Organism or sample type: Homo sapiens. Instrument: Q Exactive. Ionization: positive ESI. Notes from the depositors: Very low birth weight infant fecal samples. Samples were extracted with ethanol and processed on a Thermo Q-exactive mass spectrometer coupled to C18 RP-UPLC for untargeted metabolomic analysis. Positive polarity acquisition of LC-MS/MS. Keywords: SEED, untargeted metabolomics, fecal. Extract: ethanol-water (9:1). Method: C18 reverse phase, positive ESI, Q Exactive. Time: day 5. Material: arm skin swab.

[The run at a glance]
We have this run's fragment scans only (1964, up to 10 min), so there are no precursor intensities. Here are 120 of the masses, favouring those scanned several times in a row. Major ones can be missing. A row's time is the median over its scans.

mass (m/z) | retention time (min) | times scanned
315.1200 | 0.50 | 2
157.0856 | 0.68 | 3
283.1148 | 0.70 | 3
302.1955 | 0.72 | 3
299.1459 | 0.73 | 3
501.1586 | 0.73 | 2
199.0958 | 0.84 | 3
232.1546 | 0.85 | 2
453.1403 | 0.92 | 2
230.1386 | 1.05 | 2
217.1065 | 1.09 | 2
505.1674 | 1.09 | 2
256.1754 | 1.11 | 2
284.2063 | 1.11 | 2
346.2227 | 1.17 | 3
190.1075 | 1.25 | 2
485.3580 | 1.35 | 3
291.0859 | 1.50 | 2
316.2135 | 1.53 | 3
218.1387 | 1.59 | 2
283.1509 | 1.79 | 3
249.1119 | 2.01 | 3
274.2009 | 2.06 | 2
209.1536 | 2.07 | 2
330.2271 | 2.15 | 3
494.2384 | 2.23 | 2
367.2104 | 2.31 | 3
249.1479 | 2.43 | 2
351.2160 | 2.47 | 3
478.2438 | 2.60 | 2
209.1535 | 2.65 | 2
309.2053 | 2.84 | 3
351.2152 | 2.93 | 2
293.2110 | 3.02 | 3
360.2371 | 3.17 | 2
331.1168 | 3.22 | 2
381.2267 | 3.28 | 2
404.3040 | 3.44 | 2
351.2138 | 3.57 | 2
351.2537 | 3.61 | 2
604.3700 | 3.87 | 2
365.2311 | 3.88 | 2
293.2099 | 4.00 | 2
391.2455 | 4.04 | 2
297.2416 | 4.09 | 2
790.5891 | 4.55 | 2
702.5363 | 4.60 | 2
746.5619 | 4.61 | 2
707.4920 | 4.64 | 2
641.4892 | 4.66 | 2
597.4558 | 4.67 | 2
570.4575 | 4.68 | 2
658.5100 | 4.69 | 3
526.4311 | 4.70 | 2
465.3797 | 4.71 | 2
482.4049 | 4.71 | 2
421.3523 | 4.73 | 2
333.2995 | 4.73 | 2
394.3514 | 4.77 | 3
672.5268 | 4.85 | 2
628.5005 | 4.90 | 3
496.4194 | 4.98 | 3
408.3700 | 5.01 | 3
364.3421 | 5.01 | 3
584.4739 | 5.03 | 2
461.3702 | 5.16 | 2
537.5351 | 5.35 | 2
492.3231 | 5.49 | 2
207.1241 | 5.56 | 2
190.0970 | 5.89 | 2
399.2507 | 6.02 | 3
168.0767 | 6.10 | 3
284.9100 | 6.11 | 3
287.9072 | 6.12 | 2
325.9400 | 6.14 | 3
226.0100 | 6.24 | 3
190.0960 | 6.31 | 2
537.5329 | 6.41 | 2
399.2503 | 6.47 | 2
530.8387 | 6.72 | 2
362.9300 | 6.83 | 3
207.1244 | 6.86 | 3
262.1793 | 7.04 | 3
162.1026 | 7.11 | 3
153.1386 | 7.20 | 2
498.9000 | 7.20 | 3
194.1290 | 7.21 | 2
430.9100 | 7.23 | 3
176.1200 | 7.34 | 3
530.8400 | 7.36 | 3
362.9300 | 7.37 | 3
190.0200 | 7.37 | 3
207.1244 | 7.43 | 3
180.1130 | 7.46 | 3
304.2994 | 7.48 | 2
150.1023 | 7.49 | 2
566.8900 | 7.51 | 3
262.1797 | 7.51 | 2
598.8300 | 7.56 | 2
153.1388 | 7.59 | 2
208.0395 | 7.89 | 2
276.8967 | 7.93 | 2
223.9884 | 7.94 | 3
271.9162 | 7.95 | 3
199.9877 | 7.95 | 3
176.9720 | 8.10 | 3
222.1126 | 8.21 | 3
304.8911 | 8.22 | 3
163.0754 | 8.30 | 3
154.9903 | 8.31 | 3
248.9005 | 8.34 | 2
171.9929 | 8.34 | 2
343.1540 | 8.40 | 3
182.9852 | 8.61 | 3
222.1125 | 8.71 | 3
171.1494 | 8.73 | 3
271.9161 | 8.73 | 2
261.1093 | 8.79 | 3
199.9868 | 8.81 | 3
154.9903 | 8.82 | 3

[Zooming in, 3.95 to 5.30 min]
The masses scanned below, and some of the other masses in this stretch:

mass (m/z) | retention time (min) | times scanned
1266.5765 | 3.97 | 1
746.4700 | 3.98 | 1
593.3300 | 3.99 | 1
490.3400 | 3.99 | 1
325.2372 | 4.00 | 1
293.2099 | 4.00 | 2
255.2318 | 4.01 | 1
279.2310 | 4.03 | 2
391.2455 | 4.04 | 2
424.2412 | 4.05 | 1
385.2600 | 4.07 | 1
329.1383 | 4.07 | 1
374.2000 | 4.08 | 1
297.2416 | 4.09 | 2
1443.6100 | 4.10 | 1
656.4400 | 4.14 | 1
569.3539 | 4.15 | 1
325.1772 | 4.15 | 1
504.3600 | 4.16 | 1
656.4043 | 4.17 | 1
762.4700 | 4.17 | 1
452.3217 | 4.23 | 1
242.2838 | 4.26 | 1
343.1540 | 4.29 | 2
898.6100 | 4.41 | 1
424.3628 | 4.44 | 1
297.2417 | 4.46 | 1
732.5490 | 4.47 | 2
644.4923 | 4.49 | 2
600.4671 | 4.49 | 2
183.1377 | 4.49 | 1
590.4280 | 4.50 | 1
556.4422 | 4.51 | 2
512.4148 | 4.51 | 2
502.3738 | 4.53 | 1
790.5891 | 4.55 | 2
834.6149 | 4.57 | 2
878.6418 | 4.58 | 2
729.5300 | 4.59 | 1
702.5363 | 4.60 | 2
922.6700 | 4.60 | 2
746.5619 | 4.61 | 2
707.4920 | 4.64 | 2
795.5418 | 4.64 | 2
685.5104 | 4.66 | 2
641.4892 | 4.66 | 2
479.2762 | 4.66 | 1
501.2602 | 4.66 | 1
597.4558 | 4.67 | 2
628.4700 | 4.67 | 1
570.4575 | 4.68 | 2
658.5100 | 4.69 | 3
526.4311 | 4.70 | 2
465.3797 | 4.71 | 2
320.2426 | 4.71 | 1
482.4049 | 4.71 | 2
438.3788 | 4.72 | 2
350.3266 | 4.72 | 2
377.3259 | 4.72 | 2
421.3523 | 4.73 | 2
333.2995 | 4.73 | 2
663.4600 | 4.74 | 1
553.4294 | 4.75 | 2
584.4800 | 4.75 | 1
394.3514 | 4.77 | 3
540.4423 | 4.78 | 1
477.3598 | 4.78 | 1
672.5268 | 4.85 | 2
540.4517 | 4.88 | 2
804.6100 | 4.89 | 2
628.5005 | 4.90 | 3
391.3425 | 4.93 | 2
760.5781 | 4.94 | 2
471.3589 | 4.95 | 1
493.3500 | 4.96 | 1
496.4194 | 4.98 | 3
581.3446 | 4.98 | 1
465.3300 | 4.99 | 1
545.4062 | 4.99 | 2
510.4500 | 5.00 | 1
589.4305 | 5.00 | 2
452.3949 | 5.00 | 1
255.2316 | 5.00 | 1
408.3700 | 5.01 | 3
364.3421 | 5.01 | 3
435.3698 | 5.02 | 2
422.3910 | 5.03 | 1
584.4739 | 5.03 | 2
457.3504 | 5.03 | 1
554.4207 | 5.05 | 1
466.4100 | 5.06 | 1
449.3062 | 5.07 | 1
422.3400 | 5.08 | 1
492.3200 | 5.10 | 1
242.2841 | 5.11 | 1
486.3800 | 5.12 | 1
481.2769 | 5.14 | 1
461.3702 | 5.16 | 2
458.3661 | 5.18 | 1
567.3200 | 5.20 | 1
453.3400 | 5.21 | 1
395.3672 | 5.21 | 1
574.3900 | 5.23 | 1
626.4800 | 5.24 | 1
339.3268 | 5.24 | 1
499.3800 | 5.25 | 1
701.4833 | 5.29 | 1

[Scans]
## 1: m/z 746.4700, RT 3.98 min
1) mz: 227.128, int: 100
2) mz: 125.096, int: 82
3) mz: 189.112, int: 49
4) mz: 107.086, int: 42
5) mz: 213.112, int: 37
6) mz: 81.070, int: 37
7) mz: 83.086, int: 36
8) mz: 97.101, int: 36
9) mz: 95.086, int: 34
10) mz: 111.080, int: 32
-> Fragments with one fitting formula: 107.086 C8H11+, 97.101 C7H13+, 95.086 C7H11+, 83.086 C6H11+, 81.070 C6H9+. Tentative formulas, best first: C38H68NO13+ 0.14. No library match.

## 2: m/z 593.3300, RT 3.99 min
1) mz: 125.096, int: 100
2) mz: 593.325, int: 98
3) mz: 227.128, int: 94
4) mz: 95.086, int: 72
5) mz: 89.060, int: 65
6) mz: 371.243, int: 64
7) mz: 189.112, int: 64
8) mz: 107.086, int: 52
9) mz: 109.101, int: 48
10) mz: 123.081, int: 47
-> C30H50NaO10+; most likely C30H50O10 as [M+Na]+. No structure assigned. Another ion of the same compound would help confirm this.

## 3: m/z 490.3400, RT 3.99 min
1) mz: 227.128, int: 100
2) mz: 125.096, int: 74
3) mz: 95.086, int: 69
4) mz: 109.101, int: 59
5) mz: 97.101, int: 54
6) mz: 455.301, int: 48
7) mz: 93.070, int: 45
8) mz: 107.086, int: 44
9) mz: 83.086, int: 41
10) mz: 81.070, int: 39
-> Losses from the precursor: H2O + NH3 to 455.301. Fragments with one fitting formula: 109.101 C8H13+, 107.086 C8H11+, 97.101 C7H13+, 95.086 C7H11+, 93.070 C7H9+. No formula scored well. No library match.

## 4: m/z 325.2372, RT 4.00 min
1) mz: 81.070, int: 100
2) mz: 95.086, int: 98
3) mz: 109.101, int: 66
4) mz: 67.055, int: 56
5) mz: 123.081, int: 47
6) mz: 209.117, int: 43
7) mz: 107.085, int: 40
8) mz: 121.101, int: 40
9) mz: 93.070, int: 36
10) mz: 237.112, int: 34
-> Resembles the [M+H-2H2O]+ spectrum of 8-hydroxy-8-(3-octyloxiran-2-yl)octanoic acid (CCCCCCCCC1OC1C(O)CCCCCCC(=O)O, m/z 279.2319); the precursor differs by +CH2O2. Ion formula C19H33O4+. The scaffold is a hypothesis.

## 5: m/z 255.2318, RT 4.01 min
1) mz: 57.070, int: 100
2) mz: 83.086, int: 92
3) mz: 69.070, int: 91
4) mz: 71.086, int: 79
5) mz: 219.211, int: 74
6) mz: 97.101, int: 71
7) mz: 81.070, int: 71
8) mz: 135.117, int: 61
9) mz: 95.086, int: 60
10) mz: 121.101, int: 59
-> Peaks explained: 83.086 C6H11+, 71.086 C5H11+, 69.070 C5H9+, 57.070 C4H9+. The ion is C16H31O2+. Class: Fatty Acyls.

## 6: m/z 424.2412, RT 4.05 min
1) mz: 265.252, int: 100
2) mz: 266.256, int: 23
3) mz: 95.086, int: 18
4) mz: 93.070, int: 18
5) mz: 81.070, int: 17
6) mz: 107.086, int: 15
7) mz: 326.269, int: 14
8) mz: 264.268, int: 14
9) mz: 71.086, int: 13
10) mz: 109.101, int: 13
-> Fragments with one fitting formula: 107.086 C8H11+, 95.086 C7H11+, 93.070 C7H9+, 81.070 C6H9+, 71.086 C5H11+. No formula scored well. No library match.

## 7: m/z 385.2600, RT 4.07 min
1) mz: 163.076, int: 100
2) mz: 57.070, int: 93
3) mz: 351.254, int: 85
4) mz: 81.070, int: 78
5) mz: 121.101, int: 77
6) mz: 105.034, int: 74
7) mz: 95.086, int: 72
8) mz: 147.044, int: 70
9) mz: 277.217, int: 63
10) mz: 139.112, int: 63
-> Fragments: 163.076 C10H11O2+, 81.070 C6H9+, 57.070 C4H9+. Best ion formula, uncertain: C21H37O6+.

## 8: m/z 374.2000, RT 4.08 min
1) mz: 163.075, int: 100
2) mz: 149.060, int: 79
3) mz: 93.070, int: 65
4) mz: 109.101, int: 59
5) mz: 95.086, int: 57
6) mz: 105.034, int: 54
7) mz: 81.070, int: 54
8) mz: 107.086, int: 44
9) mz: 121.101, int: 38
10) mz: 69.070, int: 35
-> Fragments with one fitting formula: 109.101 C8H13+, 107.086 C8H11+, 95.086 C7H11+, 93.070 C7H9+, 81.070 C6H9+. Tentative formulas, best first: C18H32NO5S+ 0.45. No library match.

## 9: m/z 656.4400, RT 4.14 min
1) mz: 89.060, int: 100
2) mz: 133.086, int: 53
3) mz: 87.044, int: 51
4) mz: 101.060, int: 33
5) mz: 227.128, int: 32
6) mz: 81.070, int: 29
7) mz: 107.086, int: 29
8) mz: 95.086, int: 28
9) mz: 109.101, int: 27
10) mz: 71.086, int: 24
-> Fragments with one fitting formula: 107.086 C8H11+, 95.086 C7H11+, 89.060 C4H9O2+, 87.044 C4H7O2+, 81.070 C6H9+. Possible markers: 89.060 (polyethylene glycol unit). No formula scored well. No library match.

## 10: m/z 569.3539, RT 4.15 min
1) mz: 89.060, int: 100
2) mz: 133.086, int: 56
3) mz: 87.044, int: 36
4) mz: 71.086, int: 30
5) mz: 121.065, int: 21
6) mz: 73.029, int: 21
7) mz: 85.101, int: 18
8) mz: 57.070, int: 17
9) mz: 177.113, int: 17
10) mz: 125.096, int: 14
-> Fragments with one fitting formula: 89.060 C4H9O2+, 87.044 C4H7O2+, 85.101 C6H13+, 73.029 C3H5O2+, 71.086 C5H11+. Possible markers: 89.060 (polyethylene glycol unit). Tentative formulas, best first: C27H53O12+ 0.10. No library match.

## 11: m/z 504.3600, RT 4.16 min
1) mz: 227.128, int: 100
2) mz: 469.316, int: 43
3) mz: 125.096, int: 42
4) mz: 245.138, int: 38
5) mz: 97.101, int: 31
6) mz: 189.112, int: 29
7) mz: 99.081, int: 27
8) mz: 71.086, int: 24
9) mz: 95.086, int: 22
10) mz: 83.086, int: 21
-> Fragments with one fitting formula: 97.101 C7H13+, 95.086 C7H11+, 83.086 C6H11+, 71.086 C5H11+. No formula scored well. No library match.

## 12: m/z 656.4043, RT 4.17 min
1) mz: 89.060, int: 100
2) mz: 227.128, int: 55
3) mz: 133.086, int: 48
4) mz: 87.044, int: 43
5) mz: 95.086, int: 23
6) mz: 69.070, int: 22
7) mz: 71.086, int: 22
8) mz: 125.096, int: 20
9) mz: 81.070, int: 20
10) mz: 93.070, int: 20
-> Fragments with one fitting formula: 95.086 C7H11+, 89.060 C4H9O2+, 87.044 C4H7O2+, 71.086 C5H11+, 69.070 C5H9+. Possible markers: 89.060 (polyethylene glycol unit). No formula scored well. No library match.

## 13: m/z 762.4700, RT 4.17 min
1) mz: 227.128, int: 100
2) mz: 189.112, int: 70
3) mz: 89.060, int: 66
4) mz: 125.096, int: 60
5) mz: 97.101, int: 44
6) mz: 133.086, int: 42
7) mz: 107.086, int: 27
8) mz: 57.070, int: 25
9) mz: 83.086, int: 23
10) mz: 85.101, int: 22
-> Fragments with one fitting formula: 107.086 C8H11+, 97.101 C7H13+, 89.060 C4H9O2+, 83.086 C6H11+, 57.070 C4H9+. Possible markers: 89.060 (polyethylene glycol unit). No formula scored well. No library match.

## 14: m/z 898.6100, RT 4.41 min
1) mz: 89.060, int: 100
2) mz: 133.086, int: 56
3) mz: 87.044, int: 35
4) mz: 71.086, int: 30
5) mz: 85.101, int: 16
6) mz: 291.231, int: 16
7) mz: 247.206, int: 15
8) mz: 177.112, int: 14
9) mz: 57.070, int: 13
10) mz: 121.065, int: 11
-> [M+NH4]+ of C45H84O16; a weak lead is CCCCCCCCCc1ccc(OCCOCCOCCOCCOCCOCCOCCOCCOCCOCCOCCOCCOCCOCCOCCO)cc1 or something close to it.
Ranked candidates for C45H84O16 [M+NH4]+: CCCCCCCCCc1ccc(OCCOCCOCCOCCOCCOCCOCCOCCOCCOCCOCCOCCOCCOCCOCCO)cc1 39%; CCC(C)CCC(CC)c1ccc(OCCOCCOCCOCCOCCOCCOCCOCCOCCOCCOCCOCCOCCOCCOCCO)cc1 4%; something else 57%

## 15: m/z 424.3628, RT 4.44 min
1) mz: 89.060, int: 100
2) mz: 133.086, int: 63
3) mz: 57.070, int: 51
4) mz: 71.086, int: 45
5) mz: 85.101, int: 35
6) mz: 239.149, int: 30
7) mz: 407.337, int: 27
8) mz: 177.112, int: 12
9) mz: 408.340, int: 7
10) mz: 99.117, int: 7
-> Losses from the precursor: NH3 to 407.337. [M+NH4]+ of C22H46O6; a weak lead is Laureth-5, CCCCCCCCCCCCOCCOCCOCCOCCOCCO or something close to it.

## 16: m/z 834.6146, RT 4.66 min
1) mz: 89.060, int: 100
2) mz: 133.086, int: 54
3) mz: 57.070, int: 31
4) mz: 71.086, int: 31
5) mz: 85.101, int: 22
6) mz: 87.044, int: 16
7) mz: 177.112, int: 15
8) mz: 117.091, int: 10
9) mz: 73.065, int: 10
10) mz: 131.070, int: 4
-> C41H88NO15+; most likely C41H84O15 as [M+NH4]+. No structure assigned.
Ranked candidates for C41H84O15 [M+NH4]+: CCCCCCCCCCCCCOCCOCCOCCOCCOCCOCCOCCOCCOCCOCCOCCOCCOCCOCCO 28%; CC(C)CCCCCCCCCCOCCOCCOCCOCCOCCOCCOCCOCCOCCOCCOCCOCCOCCOCCO 6%; something else 66%

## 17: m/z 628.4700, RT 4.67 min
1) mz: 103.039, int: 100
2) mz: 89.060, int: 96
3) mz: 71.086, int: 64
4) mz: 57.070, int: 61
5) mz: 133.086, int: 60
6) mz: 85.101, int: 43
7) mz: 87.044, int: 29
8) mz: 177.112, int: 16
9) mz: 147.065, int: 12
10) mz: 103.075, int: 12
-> Fragments with one fitting formula: 103.039 C4H7O3+, 89.060 C4H9O2+, 85.101 C6H13+, 71.086 C5H11+, 57.070 C4H9+. Possible markers: 89.060 (polyethylene glycol unit). No formula scored well. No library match.

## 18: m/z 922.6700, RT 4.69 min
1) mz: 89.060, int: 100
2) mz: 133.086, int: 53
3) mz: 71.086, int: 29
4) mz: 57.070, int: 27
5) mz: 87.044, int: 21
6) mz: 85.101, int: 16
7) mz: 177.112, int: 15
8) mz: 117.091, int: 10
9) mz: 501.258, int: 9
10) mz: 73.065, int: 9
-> Fragments: 133.086 C6H13O3+, 89.060 C4H9O2+, 71.086 C5H11+, 57.070 C4H9+. [M+NH4]+ of C45H92O17; a weak lead is CCCCCCCCCCCCCOCCOCCOCCOCCOCCOCCOCCOCCOCCOCCOCCOCCOCCOCCOCCOCCO or something close to it.
Ranked candidates for C45H92O17 [M+NH4]+: CCCCCCCCCCCCCOCCOCCOCCOCCOCCOCCOCCOCCOCCOCCOCCOCCOCCOCCOCCOCCO 33%; CC(C)CCCCCCCCCCOCCOCCOCCOCCOCCOCCOCCOCCOCCOCCOCCOCCOCCOCCOCCOCCO 9%; something else 58%

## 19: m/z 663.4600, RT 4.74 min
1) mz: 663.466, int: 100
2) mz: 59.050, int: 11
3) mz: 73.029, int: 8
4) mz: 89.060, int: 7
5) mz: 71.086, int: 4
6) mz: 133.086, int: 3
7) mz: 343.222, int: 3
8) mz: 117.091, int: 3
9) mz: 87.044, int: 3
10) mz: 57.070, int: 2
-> Fragments with one fitting formula: 89.060 C4H9O2+, 87.044 C4H7O2+, 73.029 C3H5O2+, 71.086 C5H11+, 59.050 C3H7O+. Possible markers: 89.060 (polyethylene glycol unit). No formula scored well. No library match.

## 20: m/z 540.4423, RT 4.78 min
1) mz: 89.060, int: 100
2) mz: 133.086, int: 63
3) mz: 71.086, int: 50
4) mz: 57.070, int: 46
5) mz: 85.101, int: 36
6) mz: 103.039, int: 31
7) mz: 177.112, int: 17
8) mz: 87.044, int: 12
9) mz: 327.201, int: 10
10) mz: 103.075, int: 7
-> Fragments with one fitting formula: 103.039 C4H7O3+, 89.060 C4H9O2+, 85.101 C6H13+, 71.086 C5H11+, 57.070 C4H9+. Possible markers: 89.060 (polyethylene glycol unit). No formula scored well. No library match.

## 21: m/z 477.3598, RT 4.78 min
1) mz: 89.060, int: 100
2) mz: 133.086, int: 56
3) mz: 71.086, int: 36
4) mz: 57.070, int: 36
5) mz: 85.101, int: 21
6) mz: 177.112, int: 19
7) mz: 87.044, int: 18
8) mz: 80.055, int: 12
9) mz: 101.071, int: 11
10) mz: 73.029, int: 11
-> Fragments with one fitting formula: 89.060 C4H9O2+, 87.044 C4H7O2+, 85.101 C6H13+, 71.086 C5H11+, 57.070 C4H9+. Possible markers: 89.060 (polyethylene glycol unit). No formula scored well. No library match.

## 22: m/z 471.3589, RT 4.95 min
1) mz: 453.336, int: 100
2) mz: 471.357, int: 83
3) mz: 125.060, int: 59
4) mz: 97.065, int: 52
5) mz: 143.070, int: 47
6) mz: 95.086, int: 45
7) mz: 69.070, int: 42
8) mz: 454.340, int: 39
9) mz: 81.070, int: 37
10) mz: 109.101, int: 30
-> Fragments with one fitting formula: 109.101 C8H13+, 95.086 C7H11+, 81.070 C6H9+, 69.070 C5H9+. No formula scored well. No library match.

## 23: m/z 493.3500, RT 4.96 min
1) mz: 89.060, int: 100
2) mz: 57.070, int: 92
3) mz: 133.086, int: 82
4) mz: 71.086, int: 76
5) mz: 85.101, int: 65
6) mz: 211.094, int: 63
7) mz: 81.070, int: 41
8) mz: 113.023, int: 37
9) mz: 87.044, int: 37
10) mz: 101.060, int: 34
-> Fragments with one fitting formula: 89.060 C4H9O2+, 85.101 C6H13+, 81.070 C6H9+, 71.086 C5H11+, 57.070 C4H9+. Possible markers: 89.060 (polyethylene glycol unit). Tentative formulas, best first: C29H49O6+ 0.46. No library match.

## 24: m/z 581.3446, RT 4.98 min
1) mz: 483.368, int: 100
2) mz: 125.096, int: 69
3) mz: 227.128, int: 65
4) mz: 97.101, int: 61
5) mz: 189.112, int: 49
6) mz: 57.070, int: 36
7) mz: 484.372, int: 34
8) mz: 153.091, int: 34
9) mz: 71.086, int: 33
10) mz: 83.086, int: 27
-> Losses from the precursor: H3PO4 to 483.368. Likely the lipid PA 25:1;O2 (C28H53O10P, [M+H]+).

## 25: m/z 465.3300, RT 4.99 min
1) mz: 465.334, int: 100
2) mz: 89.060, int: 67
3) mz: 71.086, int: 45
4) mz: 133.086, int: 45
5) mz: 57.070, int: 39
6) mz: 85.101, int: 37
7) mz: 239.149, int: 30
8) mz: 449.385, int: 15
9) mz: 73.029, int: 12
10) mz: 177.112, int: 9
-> Best ion formula, uncertain: C29H46NaO3+. Another ion of the same compound would help confirm this.

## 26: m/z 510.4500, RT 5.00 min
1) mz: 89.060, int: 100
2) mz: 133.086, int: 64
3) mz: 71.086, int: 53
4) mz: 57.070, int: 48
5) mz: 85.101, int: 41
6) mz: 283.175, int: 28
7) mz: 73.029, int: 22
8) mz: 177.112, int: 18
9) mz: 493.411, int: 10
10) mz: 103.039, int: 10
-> Fragments with one fitting formula: 89.060 C4H9O2+, 85.101 C6H13+, 73.029 C3H5O2+, 71.086 C5H11+, 57.070 C4H9+. Possible markers: 89.060 (polyethylene glycol unit). No formula scored well. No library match.

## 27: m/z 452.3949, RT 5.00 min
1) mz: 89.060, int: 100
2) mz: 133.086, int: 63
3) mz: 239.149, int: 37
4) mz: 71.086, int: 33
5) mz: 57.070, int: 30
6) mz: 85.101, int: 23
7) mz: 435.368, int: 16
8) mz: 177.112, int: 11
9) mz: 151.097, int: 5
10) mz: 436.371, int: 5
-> Losses from the precursor: NH3 to 435.368. [M+NH4]+ of C24H50O6; a weak lead is CCCCCCCCCCCCCCOCCOCCOCCOCCOCCO or something close to it. Class: Organooxygen compounds.

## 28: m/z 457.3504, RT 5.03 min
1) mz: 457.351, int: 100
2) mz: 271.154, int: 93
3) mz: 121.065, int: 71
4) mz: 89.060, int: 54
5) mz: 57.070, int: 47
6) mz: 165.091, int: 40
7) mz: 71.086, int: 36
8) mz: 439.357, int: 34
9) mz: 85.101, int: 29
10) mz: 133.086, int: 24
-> Appears at about the same time as scan 27, and the two masses fit one molecule, C24H50O6, as [M+NH4]+ there and [M+Na]+ here. Going by this scan only: Fragments with one fitting formula: 89.060 C4H9O2+, 85.101 C6H13+, 71.086 C5H11+, 57.070 C4H9+. Possible markers: 89.060 (polyethylene glycol unit). Tentative formulas, best first: C26H49O6+ 0.15. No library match.

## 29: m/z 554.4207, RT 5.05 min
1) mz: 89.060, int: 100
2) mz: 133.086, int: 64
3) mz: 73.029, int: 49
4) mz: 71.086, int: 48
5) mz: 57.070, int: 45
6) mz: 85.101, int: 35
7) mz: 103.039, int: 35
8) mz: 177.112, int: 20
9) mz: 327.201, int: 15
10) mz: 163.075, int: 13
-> Fragments with one fitting formula: 89.060 C4H9O2+, 85.101 C6H13+, 73.029 C3H5O2+, 71.086 C5H11+, 57.070 C4H9+. Possible markers: 89.060 (polyethylene glycol unit). No formula scored well. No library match.

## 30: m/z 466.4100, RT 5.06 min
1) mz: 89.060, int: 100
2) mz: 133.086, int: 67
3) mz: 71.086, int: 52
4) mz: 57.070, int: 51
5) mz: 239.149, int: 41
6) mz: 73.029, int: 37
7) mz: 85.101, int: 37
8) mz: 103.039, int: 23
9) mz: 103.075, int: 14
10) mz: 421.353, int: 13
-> Losses from the precursor: C2H7N to 421.353. Peaks explained: 239.149 C10H23O6+, 103.039 C4H7O3+, 85.101 C6H13+, 73.029 C3H5O2+, 71.086 C5H11+, 57.070 C4H9+. C25H56NO6+; most likely C25H52O6 as [M+NH4]+. No structure assigned.
Ranked candidates for C25H52O6 [M+NH4]+: CCCCCCCCCCCCCCCOCCOCCOCCOCCOCCO 43%; something else 57%

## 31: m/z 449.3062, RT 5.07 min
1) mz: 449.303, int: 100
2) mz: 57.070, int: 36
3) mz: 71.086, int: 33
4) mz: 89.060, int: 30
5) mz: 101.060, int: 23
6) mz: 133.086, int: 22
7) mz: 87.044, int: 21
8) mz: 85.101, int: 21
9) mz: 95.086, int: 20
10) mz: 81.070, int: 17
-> Fragments with one fitting formula: 89.060 C4H9O2+, 87.044 C4H7O2+, 85.101 C6H13+, 71.086 C5H11+, 57.070 C4H9+. Possible markers: 89.060 (polyethylene glycol unit). No formula scored well. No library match.

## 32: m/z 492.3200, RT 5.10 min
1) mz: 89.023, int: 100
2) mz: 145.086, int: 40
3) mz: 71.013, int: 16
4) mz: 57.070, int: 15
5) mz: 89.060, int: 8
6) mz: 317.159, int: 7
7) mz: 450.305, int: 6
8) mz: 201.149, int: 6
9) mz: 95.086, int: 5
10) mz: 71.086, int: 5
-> Best ion formula, uncertain: C24H46NO9+. This scan alone may not settle the call.

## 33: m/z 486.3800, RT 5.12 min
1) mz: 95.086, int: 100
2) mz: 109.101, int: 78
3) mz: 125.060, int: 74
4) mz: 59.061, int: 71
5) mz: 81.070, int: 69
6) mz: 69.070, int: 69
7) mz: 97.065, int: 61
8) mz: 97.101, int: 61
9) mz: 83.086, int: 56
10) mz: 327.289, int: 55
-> Fragment formulas: 125.060 C7H9O2+, 109.101 C8H13+, 95.086 C7H11+. Best ion formula, uncertain: C27H52NO6+.

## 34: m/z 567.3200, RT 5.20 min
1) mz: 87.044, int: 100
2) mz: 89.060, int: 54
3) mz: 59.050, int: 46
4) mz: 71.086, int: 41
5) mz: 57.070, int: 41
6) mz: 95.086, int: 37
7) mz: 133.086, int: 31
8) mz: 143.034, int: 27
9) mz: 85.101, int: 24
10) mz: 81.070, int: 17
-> Fragments with one fitting formula: 89.060 C4H9O2+, 87.044 C4H7O2+, 71.086 C5H11+, 59.050 C3H7O+, 57.070 C4H9+. Possible markers: 89.060 (polyethylene glycol unit). No formula scored well. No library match.

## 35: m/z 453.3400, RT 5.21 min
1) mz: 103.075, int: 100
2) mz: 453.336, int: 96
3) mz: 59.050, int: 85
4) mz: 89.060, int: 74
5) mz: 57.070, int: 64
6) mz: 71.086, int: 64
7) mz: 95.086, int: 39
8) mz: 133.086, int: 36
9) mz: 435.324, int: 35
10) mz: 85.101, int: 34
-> Fragments with one fitting formula: 95.086 C7H11+, 89.060 C4H9O2+, 71.086 C5H11+, 59.050 C3H7O+, 57.070 C4H9+. Possible markers: 89.060 (polyethylene glycol unit). Tentative formulas, best first: C23H49O8+ 0.24. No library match.

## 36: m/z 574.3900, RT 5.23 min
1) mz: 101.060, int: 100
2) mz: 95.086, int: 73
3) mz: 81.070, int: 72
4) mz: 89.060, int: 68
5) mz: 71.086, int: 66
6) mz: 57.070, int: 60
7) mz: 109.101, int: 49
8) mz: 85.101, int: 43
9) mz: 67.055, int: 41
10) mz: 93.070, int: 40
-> Fragments with one fitting formula: 95.086 C7H11+, 89.060 C4H9O2+, 81.070 C6H9+, 71.086 C5H11+, 57.070 C4H9+. Possible markers: 89.060 (polyethylene glycol unit). No formula scored well. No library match.

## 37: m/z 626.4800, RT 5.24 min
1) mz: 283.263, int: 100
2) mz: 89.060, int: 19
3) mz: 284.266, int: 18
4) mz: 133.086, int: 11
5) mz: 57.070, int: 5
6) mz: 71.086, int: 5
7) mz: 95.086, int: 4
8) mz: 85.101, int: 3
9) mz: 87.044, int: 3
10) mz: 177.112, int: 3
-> Fragment formulas: 283.263 C18H35O2+, 133.086 C6H13O3+, 89.060 C4H9O2+, 57.070 C4H9+. Best ion formula, uncertain: C32H68NO10+.
Ranked candidates for C32H64O10 [M+NH4]+: CCCCCCCCCCCCCCCC(=O)OCCOCCOCCOCCOCCOCCOCCOCCO 49%; something else 51%

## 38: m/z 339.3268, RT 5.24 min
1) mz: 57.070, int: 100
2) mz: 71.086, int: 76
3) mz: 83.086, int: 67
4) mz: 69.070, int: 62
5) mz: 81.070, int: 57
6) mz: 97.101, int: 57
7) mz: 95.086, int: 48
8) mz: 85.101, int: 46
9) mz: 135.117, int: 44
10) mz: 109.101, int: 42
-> Peaks explained: 97.101 C7H13+, 83.086 C6H11+, 81.070 C6H9+, 71.086 C5H11+, 69.070 C5H9+, 57.070 C4H9+. C22H43O2+; most likely C22H44O3 as [M+H-H2O]+. No structure assigned.

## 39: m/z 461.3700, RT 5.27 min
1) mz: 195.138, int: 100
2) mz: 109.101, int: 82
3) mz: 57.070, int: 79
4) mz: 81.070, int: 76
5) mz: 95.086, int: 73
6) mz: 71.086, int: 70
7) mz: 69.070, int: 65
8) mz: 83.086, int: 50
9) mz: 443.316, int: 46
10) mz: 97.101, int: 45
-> Fragments with one fitting formula: 109.101 C8H13+, 95.086 C7H11+, 81.070 C6H9+, 71.086 C5H11+, 57.070 C4H9+. Tentative formulas, best first: C23H49N4O5+ 0.20. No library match.

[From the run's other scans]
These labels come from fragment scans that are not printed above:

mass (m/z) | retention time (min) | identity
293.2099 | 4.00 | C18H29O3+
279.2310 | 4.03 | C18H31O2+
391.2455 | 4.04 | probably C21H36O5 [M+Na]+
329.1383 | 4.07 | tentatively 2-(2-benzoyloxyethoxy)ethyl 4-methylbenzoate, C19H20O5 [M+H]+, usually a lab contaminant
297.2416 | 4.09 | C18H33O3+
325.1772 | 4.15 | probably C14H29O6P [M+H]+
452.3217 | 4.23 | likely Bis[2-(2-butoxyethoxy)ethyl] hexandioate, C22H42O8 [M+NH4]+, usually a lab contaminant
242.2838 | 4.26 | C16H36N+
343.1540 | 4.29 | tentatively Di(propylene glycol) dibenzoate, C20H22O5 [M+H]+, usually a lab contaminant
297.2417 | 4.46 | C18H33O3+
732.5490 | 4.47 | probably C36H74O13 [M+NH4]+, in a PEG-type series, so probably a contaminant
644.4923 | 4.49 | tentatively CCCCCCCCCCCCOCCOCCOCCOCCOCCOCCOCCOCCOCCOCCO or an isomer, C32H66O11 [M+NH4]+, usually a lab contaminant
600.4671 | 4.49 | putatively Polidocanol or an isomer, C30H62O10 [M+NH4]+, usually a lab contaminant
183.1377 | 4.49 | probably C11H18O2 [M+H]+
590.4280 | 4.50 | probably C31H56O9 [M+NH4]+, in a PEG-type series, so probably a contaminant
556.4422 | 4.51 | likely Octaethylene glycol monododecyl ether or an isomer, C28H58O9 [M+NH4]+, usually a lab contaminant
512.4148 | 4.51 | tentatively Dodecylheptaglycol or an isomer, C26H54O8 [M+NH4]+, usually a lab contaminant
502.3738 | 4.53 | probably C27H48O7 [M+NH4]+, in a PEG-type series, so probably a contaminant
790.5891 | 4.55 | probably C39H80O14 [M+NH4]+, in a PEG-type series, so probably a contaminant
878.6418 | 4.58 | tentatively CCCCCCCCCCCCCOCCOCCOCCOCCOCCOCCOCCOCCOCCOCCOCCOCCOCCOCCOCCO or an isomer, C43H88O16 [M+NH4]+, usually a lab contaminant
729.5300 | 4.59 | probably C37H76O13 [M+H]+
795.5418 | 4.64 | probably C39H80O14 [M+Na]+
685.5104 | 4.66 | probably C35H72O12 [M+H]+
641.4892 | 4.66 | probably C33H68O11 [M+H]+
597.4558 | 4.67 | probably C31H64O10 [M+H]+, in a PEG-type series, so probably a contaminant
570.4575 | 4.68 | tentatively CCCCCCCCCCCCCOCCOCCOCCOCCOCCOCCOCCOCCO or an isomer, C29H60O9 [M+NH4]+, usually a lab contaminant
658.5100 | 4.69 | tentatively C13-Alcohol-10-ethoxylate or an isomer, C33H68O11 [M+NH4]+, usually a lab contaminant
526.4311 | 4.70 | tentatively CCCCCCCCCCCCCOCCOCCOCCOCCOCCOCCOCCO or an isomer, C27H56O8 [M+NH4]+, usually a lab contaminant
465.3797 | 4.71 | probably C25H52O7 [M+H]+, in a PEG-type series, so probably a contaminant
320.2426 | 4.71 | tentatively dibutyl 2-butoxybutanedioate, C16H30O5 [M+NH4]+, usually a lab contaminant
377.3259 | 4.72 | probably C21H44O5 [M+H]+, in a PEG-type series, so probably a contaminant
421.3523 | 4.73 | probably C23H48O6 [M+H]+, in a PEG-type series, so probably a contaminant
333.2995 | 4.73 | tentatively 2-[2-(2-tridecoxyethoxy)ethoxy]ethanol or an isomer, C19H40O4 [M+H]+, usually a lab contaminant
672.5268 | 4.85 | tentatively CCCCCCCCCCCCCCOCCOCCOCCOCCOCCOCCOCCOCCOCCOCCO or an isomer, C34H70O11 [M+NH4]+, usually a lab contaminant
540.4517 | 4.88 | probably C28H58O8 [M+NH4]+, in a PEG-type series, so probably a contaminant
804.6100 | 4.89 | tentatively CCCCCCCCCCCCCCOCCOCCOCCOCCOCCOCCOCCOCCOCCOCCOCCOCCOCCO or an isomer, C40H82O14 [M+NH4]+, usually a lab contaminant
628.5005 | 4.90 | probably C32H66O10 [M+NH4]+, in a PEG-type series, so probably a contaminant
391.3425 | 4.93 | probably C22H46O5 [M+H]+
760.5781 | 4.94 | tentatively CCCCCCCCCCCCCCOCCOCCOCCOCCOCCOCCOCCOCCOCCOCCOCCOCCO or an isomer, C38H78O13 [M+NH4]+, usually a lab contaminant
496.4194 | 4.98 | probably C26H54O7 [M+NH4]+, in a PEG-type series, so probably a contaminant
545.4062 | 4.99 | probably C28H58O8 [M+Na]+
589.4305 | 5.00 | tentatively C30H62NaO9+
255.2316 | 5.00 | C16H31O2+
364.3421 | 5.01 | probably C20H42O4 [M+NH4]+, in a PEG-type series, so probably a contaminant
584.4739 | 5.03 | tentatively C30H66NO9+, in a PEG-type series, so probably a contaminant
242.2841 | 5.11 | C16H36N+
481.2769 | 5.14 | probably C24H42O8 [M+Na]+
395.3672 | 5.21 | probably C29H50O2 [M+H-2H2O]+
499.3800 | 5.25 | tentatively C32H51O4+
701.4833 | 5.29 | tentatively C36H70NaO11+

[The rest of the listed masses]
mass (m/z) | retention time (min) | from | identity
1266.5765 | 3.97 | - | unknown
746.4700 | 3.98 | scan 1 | unknown
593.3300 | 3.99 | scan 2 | probably C30H50O10 [M+Na]+
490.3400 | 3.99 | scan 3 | unknown
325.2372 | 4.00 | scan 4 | C19H33O4+
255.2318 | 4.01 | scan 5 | C16H31O2+
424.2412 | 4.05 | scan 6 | unknown
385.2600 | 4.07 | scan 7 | tentatively C21H37O6+
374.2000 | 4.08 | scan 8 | unknown
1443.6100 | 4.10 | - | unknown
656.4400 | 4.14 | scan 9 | unknown
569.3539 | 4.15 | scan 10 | unknown
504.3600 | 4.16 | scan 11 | unknown
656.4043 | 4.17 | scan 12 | unknown
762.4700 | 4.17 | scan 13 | unknown
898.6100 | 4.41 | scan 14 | tentatively CCCCCCCCCc1ccc(OCCOCCOCCOCCOCCOCCOCCOCCOCCOCCOCCOCCOCCOCCOCCO)cc1 or an isomer, C45H84O16 [M+NH4]+, usually a lab contaminant
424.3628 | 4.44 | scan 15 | tentatively Laureth-5 or an isomer, C22H46O6 [M+NH4]+, usually a lab contaminant
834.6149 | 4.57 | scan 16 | probably C41H84O15 [M+NH4]+, in a PEG-type series, so probably a contaminant
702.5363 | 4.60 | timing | probably [M+NH4]+ of the molecule that gives 685.5104 (C35H72O12)
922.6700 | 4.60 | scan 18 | tentatively CCCCCCCCCCCCCOCCOCCOCCOCCOCCOCCOCCOCCOCCOCCOCCOCCOCCOCCOCCOCCO or an isomer, C45H92O17 [M+NH4]+, usually a lab contaminant
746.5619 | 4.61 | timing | probably [M+NH4]+ of the molecule that gives 729.5300 (C37H76O13)
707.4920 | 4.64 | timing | probably [M+Na]+ of the molecule that gives 685.5104 (C35H72O12)
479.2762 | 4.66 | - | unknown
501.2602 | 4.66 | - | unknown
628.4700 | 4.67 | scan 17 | unknown
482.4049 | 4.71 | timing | probably [M+NH4]+ of the molecule that gives 465.3797 (C25H52O7), in a PEG-type series, so probably a contaminant
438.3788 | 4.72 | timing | probably [M+NH4]+ of the molecule that gives 421.3523 (C23H48O6), in a PEG-type series, so probably a contaminant
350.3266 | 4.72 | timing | probably [M+NH4]+ of the molecule that gives 333.2995 (tentatively 2-[2-(2-tridecoxyethoxy)ethoxy]ethanol or an isomer), usually a lab contaminant
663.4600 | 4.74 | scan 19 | unknown
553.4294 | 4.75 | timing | probably [M+H]+ of the molecule that gives 570.4575 (tentatively CCCCCCCCCCCCCOCCOCCOCCOCCOCCOCCOCCOCCO or an isomer), usually a lab contaminant
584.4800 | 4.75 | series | likely a PEG-type polymer or detergent, one of a series with steps of C2H4O
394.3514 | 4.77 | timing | probably [M+NH4]+ of the molecule that gives 377.3259 (C21H44O5), in a PEG-type series, so probably a contaminant
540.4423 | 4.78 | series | likely a PEG-type polymer or detergent, one of a series with steps of C2H4O
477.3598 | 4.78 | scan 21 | unknown
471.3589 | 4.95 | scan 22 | unknown
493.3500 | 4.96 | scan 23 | unknown
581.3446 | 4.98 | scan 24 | likely PA 25:1;O2, C28H53O10P [M+H]+
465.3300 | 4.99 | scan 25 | tentatively C29H46NaO3+
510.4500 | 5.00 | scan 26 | unknown
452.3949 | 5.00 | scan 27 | tentatively CCCCCCCCCCCCCCOCCOCCOCCOCCOCCO or an isomer, C24H50O6 [M+NH4]+, usually a lab contaminant
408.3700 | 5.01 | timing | probably [M+NH4]+ of the molecule that gives 391.3425 (C22H46O5)
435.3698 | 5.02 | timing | probably [M+H]+ of the molecule that gives 452.3949 (tentatively CCCCCCCCCCCCCCOCCOCCOCCOCCOCCO or an isomer), usually a lab contaminant
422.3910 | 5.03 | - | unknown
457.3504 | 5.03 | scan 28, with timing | probably [M+Na]+ of the molecule that gives 452.3949 (tentatively CCCCCCCCCCCCCCOCCOCCOCCOCCOCCO or an isomer), usually a lab contaminant
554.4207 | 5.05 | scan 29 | unknown
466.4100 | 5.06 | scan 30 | probably C25H52O6 [M+NH4]+
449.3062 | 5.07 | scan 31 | unknown
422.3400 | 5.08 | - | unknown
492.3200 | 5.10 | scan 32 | tentatively C24H46NO9+
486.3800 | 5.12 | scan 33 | tentatively C27H52NO6+
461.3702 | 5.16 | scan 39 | unknown
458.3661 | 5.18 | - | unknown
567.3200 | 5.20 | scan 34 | unknown
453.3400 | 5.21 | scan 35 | unknown
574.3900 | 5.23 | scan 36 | unknown
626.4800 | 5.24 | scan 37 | tentatively C32H68NO10+
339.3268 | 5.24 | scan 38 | probably C22H44O3 [M+H-H2O]+

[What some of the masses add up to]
- At 4.59 min, 2 masses probably come from one molecule, C37H76O13: 729.5300 [M+H]+ and 746.5619 [M+NH4]+.
- At 4.66 min, 3 masses probably come from one molecule, C35H72O12: 685.5104 [M+H]+, 707.4920 [M+Na]+ and 702.5363 [M+NH4]+.
- At 4.68 min, 2 masses probably come from one molecule, tentatively CCCCCCCCCCCCCOCCOCCOCCOCCOCCOCCOCCOCCO or an isomer (C29H60O9), usually a lab contaminant: 570.4575 [M+NH4]+ and 553.4294 [M+H]+.
- At 4.71 min, 2 masses probably come from one molecule, C25H52O7, in a PEG-type series, so probably a contaminant: 465.3797 [M+H]+ and 482.4049 [M+NH4]+.
- At 4.72 min, 2 masses probably come from one molecule, C21H44O5, in a PEG-type series, so probably a contaminant: 377.3259 [M+H]+ and 394.3514 [M+NH4]+.
- At 4.73 min, 2 masses probably come from one molecule, C23H48O6, in a PEG-type series, so probably a contaminant: 421.3523 [M+H]+ and 438.3788 [M+NH4]+.
- At 4.73 min, 2 masses probably come from one molecule, tentatively 2-[2-(2-tridecoxyethoxy)ethoxy]ethanol or an isomer (C19H40O4), usually a lab contaminant: 333.2995 [M+H]+ and 350.3266 [M+NH4]+.
- At 4.93 min, 2 masses probably come from one molecule, C22H46O5: 391.3425 [M+H]+ and 408.3700 [M+NH4]+.
- At 5.00 min, 3 masses probably come from one molecule, tentatively CCCCCCCCCCCCCCOCCOCCOCCOCCOCCO or an isomer (C24H50O6), usually a lab contaminant: 452.3949 [M+NH4]+, 435.3698 [M+H]+ and 457.3504 [M+Na]+.